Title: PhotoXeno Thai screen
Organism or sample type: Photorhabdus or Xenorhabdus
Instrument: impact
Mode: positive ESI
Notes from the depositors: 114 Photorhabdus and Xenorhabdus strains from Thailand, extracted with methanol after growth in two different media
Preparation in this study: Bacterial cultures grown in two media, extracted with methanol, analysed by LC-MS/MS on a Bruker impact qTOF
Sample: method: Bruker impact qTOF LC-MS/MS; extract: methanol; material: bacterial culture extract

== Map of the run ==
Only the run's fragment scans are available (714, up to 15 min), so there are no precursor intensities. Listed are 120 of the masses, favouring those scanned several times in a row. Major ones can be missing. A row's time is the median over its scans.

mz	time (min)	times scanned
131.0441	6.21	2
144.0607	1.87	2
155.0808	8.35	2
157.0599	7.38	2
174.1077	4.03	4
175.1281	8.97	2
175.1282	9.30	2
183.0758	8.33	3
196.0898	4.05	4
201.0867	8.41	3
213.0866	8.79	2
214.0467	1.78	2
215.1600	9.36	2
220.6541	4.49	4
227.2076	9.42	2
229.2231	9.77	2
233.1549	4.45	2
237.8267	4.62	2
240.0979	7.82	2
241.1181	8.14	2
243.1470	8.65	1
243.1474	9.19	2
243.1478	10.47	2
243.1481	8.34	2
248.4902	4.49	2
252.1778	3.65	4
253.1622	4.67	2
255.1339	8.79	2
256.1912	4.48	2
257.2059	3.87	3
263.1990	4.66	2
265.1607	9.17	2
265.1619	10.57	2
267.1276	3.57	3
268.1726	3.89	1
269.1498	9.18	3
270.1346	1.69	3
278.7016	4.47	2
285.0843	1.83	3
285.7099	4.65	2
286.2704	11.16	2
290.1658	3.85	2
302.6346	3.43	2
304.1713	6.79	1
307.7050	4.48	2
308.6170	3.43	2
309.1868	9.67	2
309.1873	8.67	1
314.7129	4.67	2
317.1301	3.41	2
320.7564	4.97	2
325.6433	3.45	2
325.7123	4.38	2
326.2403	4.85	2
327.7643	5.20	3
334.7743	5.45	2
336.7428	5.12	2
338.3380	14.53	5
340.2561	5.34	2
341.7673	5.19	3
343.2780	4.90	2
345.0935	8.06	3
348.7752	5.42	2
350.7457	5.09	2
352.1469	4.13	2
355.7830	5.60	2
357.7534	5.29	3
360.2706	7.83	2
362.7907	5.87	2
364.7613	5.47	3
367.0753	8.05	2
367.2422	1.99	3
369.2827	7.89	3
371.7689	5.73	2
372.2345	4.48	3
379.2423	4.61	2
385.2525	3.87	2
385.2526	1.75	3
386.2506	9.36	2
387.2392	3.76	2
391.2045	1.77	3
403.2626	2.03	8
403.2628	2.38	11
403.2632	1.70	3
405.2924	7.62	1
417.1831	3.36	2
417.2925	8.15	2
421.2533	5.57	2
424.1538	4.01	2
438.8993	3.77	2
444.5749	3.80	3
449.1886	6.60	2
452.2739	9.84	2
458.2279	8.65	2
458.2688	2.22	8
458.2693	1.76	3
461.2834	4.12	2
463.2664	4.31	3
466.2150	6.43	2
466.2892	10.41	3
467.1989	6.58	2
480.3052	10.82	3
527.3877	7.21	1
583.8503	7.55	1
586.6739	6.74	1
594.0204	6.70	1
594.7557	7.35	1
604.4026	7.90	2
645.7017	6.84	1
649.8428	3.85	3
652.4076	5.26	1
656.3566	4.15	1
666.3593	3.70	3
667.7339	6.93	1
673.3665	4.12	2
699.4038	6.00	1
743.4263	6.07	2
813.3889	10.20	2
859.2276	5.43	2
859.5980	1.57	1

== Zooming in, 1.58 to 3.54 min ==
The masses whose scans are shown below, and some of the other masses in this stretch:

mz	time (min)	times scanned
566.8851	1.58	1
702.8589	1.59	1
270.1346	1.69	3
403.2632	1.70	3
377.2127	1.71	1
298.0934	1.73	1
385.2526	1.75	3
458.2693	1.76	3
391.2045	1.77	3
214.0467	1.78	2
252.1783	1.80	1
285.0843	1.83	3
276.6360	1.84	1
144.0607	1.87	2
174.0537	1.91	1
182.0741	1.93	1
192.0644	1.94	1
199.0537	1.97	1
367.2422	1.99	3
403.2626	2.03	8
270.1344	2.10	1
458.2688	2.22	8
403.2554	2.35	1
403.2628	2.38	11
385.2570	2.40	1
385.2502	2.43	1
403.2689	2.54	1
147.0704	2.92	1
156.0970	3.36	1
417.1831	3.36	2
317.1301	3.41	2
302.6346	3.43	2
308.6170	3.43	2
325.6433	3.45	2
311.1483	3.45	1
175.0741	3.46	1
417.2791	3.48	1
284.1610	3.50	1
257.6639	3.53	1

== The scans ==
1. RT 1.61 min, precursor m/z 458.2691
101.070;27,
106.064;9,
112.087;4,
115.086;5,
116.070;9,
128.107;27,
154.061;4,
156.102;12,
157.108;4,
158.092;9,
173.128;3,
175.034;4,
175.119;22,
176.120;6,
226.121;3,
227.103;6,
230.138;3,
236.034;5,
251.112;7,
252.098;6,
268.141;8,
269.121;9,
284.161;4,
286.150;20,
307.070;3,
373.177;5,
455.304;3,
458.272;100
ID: Likely formula C19H35N7O6 ([M+H]+, ion C19H36N7O6+). Confidence 0.96.
Peak assignments: 101.070 C4H9N2O+ | 106.064 C7H8N+ | 112.087 C5H10N3+ | 115.086 C5H11N2O+ | 116.070 C5H10NO2+ | 128.107 C7H14NO+ | 154.061 C6H8N3O2+ | 156.102 C8H14NO2+ | 157.108 C6H13N4O+ | 158.092 C6H12N3O2+ | 173.128 C8H17N2O2+ | 226.121 C15H16NO+ | 251.112 C11H15N4O3+ | 373.177 C14H25N6O6+ (C5H11N lost) | 458.272 precursor

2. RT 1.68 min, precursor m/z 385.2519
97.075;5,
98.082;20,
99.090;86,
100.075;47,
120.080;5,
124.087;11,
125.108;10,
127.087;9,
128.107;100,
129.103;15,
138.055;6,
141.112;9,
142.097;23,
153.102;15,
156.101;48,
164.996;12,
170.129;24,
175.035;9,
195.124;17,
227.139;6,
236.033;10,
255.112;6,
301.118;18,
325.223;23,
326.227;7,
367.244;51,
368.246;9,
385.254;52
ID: Likely formula C17H32N6O4 ([M+H]+, ion C17H33N6O4+). Confidence 0.96.
Peak assignments: 97.075 C5H9N2+ | 99.090 C5H11N2+ | 100.075 C5H10NO+ | 120.080 C8H10N+ | 124.087 C6H10N3+ | 125.108 C7H13N2+ | 127.087 C6H11N2O+ | 128.107 C7H14NO+ | 129.103 C6H13N2O+ | 138.055 C7H8NO2+ | 141.112 C6H13N4+ | 142.097 C6H12N3O+ | 153.102 C8H13N2O+ | 156.101 C8H14NO2+ | 325.223 C16H29N4O3+ (CH4N2O lost) | 367.244 C17H31N6O3+ (H2O lost) | 385.254 precursor

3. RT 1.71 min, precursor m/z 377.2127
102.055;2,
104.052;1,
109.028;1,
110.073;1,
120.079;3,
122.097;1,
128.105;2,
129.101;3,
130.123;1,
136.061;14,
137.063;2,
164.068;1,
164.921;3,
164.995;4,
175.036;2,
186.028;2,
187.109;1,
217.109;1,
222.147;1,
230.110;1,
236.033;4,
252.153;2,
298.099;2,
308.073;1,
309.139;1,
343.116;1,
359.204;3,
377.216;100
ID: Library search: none. No confident formula. Precursor loses H2O to 359.204. Fragments with one fitting formula: 122.097 C8H12N+, 102.055 C4H8NO2+.

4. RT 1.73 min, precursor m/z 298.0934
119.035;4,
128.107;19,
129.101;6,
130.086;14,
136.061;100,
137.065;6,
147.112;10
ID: Likely formula C11H15N5O3S ([M+H]+, ion C11H16N5O3S+). Confidence 0.82.
Peak assignments: 119.035 C5H3N4+ (C6H13NO3S lost) | 128.107 C7H14NO+ (C4H2N4O2S lost) | 129.101 C6H13N2O+ (C5H3N3O2S lost) | 130.086 C6H12NO2+ (C5H4N4OS lost) | 136.061 C5H6N5+ (C6H10O3S lost)

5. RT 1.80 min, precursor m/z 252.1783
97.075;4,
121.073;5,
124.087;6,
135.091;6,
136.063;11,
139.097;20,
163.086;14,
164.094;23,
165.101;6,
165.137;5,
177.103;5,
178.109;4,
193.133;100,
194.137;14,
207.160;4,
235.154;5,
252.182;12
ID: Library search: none. No confident formula.

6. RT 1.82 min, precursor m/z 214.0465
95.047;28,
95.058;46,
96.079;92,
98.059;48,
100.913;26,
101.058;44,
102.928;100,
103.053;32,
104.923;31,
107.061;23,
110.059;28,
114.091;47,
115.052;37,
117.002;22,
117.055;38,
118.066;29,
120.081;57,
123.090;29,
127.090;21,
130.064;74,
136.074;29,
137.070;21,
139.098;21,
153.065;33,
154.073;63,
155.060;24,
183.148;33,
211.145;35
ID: Ion formula probably C10H9NNaO3+. Another ion of the same compound would help confirm this. Some main peaks are unassigned, so the spectrum may be mixed.

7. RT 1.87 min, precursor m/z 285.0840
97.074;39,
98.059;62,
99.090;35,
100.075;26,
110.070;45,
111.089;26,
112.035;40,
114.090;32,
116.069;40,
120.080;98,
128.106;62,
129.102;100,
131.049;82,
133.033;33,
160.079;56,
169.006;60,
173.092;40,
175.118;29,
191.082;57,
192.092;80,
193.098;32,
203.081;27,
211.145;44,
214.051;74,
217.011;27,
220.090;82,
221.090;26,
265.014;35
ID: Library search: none. No confident formula. Fragments with one fitting formula: 116.069 C5H10NO2+, 99.090 C5H11N2+.

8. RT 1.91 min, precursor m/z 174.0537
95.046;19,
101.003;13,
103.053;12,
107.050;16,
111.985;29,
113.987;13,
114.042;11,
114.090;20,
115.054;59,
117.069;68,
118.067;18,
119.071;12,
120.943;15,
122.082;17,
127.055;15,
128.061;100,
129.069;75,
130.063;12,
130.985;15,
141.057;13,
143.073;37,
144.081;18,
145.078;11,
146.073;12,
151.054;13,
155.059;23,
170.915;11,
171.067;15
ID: Ion formula probably C10H8NO2+. Some main peaks are unassigned, so the spectrum may be mixed.

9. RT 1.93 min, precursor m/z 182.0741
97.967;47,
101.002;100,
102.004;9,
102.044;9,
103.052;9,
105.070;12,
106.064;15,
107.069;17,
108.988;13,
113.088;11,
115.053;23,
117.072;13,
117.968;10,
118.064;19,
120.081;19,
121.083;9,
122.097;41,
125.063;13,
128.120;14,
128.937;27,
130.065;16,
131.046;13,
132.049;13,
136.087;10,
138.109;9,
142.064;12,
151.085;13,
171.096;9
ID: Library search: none. No confident formula. Fragments with one fitting formula: 122.097 C8H12N+.

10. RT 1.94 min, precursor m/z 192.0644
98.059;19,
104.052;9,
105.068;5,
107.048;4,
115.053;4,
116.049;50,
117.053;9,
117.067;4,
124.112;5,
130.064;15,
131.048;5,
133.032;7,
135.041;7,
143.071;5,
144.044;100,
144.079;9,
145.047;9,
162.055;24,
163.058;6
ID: Likely formula C10H9NO3 ([M+H]+, ion C10H10NO3+). Confidence 0.85.
Peak assignments: 105.068 C8H9+ (C2HNO3 lost) | 107.048 C7H7O+ (C3H3NO2 lost) | 115.053 C9H7+ (CH3NO3 lost) | 116.049 C8H6N+ (C2H4O3 lost) | 130.064 C9H8N+ (CH2O3 lost) | 131.048 C9H7O+ (CH3NO2 lost) | 144.044 C9H6NO+ (CH4O2 lost) | 162.055 C9H8NO2+ (CH2O lost)

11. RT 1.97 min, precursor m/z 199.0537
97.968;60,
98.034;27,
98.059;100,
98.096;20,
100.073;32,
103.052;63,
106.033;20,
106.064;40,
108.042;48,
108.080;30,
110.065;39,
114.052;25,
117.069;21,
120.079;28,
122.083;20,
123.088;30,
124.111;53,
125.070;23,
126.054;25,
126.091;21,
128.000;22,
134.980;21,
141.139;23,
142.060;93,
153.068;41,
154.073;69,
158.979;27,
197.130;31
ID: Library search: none. No confident formula.

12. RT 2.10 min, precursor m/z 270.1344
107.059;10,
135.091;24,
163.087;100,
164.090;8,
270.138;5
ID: Tentatively Endralazine, NNc1cc2c(nn1)CCN(C(=O)c1ccccc1)C2 or a related isomer (C14H15N5O, [M+H]+). A better scan would help confirm this. Confidence 0.50.
Peak assignments: 107.059 C6H7N2+ (C8H9N3O lost) | 135.091 C8H11N2+ (C6H5N3O lost) | 163.087 C9H11N2O+ (C5H5N3 lost)

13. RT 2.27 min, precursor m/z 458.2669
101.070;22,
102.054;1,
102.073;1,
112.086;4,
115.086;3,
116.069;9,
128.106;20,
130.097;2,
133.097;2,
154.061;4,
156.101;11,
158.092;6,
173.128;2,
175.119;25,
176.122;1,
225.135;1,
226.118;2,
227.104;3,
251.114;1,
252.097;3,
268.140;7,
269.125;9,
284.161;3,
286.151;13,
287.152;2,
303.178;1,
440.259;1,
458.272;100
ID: Likely formula C19H35N7O6 ([M+H]+, ion C19H36N7O6+). Confidence 0.99.
Peak assignments: 101.070 C4H9N2O+ | 102.054 C4H8NO2+ | 112.086 C5H10N3+ | 115.086 C5H11N2O+ | 116.069 C5H10NO2+ | 128.106 C7H14NO+ | 130.097 C5H12N3O+ | 133.097 C5H13N2O2+ | 154.061 C6H8N3O2+ | 156.101 C8H14NO2+ | 158.092 C6H12N3O2+ | 173.128 C8H17N2O2+ | 175.119 C6H15N4O2+ | 226.118 C10H16N3O3+ | 252.097 C11H14N3O4+ | 440.259 C19H34N7O5+ (H2O lost) | 458.272 precursor

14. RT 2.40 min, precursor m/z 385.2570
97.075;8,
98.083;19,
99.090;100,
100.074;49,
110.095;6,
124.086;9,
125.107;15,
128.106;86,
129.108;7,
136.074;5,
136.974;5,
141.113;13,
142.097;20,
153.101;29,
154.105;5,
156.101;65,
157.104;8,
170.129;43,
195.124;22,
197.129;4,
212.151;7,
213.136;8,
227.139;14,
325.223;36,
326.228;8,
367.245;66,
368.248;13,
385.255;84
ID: Likely formula C17H32N6O4 ([M+H]+, ion C17H33N6O4+). Confidence 0.99. Likely class: Carboxylic acids and derivatives.
Peak assignments: 97.075 C5H9N2+ | 99.090 C5H11N2+ | 100.074 C5H10NO+ | 110.095 C7H12N+ | 124.086 C6H10N3+ | 125.107 C7H13N2+ | 128.106 C7H14NO+ | 136.074 C8H10NO+ | 141.113 C6H13N4+ | 142.097 C6H12N3O+ | 153.101 C8H13N2O+ | 156.101 C8H14NO2+ | 170.129 C8H16N3O+ | 213.136 C14H17N2+ | 325.223 C16H29N4O3+ (CH4N2O lost) | 367.245 C17H31N6O3+ (H2O lost) | 385.255 precursor

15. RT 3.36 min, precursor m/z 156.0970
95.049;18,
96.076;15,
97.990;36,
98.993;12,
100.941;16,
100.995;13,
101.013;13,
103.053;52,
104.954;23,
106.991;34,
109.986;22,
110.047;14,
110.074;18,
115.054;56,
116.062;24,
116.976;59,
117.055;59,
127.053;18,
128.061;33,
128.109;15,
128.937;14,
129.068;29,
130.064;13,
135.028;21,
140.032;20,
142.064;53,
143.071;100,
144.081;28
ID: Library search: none. No confident formula. Precursor loses C2H4O2 to 96.076.

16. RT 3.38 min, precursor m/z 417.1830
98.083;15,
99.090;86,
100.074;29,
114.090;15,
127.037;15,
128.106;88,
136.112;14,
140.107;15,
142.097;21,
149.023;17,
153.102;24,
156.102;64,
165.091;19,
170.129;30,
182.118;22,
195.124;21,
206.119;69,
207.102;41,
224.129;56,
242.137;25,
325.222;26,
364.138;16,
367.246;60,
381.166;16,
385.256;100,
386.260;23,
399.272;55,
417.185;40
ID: Ion formula probably C18H29N2O9+. A better scan would help confirm this. Confidence 0.76.
Peak assignments: 99.090 C5H11N2+ | 100.074 C5H10NO+ | 114.090 C6H12NO+ | 127.037 C6H7O3+ | 128.106 C7H14NO+ | 136.112 C9H14N+ | 140.107 C8H14NO+ | 149.023 C8H5O3+ | 153.102 C8H13N2O+ | 156.102 C8H14NO2+ | 165.091 C10H13O2+ | 182.118 C10H16NO2+ | 206.119 C12H16NO2+ | 207.102 C12H15O3+ | 224.129 C12H18NO3+ (C6H11NO6 lost) | 242.137 C12H20NO4+ (C6H9NO5 lost) | 364.138 C18H22NO7+ (2 H2O + NH3 lost) | 381.166 C18H25N2O7+ (2 H2O lost) | 417.185 precursor

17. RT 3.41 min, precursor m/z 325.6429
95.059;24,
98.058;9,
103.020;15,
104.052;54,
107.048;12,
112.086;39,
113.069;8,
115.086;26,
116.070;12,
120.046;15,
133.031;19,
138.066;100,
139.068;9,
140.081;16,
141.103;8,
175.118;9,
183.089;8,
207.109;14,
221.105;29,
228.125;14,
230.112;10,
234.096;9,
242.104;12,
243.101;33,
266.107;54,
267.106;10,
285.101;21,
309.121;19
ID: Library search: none. No confident formula. Fragments with one fitting formula: 116.070 C5H10NO2+, 115.086 C5H11N2O+.

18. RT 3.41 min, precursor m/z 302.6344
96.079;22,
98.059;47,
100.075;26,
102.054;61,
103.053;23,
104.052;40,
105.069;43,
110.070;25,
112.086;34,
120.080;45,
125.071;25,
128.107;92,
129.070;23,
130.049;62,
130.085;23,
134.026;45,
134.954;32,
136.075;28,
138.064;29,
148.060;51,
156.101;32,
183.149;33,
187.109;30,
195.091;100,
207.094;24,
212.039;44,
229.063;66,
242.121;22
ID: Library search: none. No confident formula. Fragments with one fitting formula: 102.054 C4H8NO2+.

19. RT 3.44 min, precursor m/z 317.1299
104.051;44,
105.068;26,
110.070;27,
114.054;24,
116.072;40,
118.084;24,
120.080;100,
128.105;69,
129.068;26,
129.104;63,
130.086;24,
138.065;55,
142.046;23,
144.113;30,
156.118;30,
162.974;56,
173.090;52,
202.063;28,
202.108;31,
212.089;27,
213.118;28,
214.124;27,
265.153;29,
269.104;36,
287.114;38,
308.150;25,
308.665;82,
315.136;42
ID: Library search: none. No confident formula. Precursor loses C8H13NO5 to 114.054. Fragments with one fitting formula: 118.084 C5H12NO2+.

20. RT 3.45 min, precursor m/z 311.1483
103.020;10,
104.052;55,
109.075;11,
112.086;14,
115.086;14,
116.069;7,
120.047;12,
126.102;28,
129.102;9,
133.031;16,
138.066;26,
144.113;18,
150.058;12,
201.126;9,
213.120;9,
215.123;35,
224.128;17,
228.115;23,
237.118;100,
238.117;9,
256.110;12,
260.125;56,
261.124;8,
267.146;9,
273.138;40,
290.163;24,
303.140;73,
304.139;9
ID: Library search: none. No confident formula. Fragments with one fitting formula: 116.069 C5H10NO2+, 115.086 C5H11N2O+.

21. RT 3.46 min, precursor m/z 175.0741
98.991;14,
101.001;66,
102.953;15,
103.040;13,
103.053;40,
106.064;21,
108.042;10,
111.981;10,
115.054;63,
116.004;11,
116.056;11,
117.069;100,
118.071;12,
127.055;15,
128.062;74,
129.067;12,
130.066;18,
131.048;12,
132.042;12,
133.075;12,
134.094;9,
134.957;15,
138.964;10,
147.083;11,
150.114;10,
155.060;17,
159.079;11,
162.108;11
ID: Likely formula C11H10O2 ([M+H]+, ion C11H11O2+). Confidence 0.76.
Peak assignments: 103.053 C8H7+ (C3H4O2 lost) | 115.054 C9H7+ (C2H4O2 lost) | 117.069 C9H9+ (C2H2O2 lost) | 127.055 C10H7+ (CH4O2 lost) | 131.048 C9H7O+ (C2H4O lost)

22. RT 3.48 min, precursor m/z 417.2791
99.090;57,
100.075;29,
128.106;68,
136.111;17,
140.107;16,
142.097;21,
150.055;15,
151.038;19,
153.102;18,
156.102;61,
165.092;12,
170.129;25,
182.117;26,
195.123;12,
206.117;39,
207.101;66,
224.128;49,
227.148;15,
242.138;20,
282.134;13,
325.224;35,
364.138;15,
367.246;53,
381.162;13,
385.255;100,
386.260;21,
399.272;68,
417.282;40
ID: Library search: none. Ranked ion formulas (unconfirmed): C18H37N6O5+, score 0.32. Precursor loses H2O to 399.272, CH4O to 385.255. Fragments with one fitting formula: 99.090 C5H11N2+.

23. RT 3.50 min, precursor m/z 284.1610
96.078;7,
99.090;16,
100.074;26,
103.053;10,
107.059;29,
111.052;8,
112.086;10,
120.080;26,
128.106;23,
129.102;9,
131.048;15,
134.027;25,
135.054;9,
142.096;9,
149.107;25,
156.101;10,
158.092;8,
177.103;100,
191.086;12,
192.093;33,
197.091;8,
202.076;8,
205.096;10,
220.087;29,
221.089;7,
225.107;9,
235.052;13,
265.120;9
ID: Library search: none. Ranked ion formulas (unconfirmed): C11H27NO5P+, score 0.16; C10H26N3O4S+, score 0.10. Fragments with one fitting formula: 99.090 C5H11N2+.

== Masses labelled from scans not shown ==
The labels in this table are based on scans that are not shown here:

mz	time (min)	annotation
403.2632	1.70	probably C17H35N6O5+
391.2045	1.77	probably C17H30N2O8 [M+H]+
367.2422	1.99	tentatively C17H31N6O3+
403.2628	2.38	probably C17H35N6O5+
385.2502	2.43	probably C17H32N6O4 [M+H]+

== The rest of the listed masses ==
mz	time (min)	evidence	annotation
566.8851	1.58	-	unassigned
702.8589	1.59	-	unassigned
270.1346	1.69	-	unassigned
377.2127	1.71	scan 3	unassigned
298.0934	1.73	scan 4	probably C11H15N5O3S [M+H]+
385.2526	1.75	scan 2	probably C17H32N6O4 [M+H]+
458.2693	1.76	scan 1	probably C19H35N7O6 [M+H]+
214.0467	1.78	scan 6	tentatively C10H9NNaO3+ (the spectrum may be mixed)
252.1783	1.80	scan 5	unassigned
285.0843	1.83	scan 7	unassigned
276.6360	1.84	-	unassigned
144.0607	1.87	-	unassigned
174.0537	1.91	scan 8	tentatively C10H8NO2+ (the spectrum may be mixed)
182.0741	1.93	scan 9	unassigned
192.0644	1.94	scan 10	probably C10H9NO3 [M+H]+
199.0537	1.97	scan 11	unassigned
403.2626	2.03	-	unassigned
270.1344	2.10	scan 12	tentatively Endralazine or an isomer, C14H15N5O [M+H]+
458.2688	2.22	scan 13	probably C19H35N7O6 [M+H]+
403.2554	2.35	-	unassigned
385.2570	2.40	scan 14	probably C17H32N6O4 [M+H]+
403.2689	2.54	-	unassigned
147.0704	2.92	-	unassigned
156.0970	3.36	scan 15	unassigned
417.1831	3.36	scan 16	tentatively C18H29N2O9+
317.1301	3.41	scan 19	unassigned
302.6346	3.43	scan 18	unassigned
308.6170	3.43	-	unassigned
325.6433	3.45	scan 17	unassigned
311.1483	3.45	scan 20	unassigned
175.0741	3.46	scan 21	probably C11H10O2 [M+H]+
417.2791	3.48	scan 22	unassigned
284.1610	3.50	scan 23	unassigned
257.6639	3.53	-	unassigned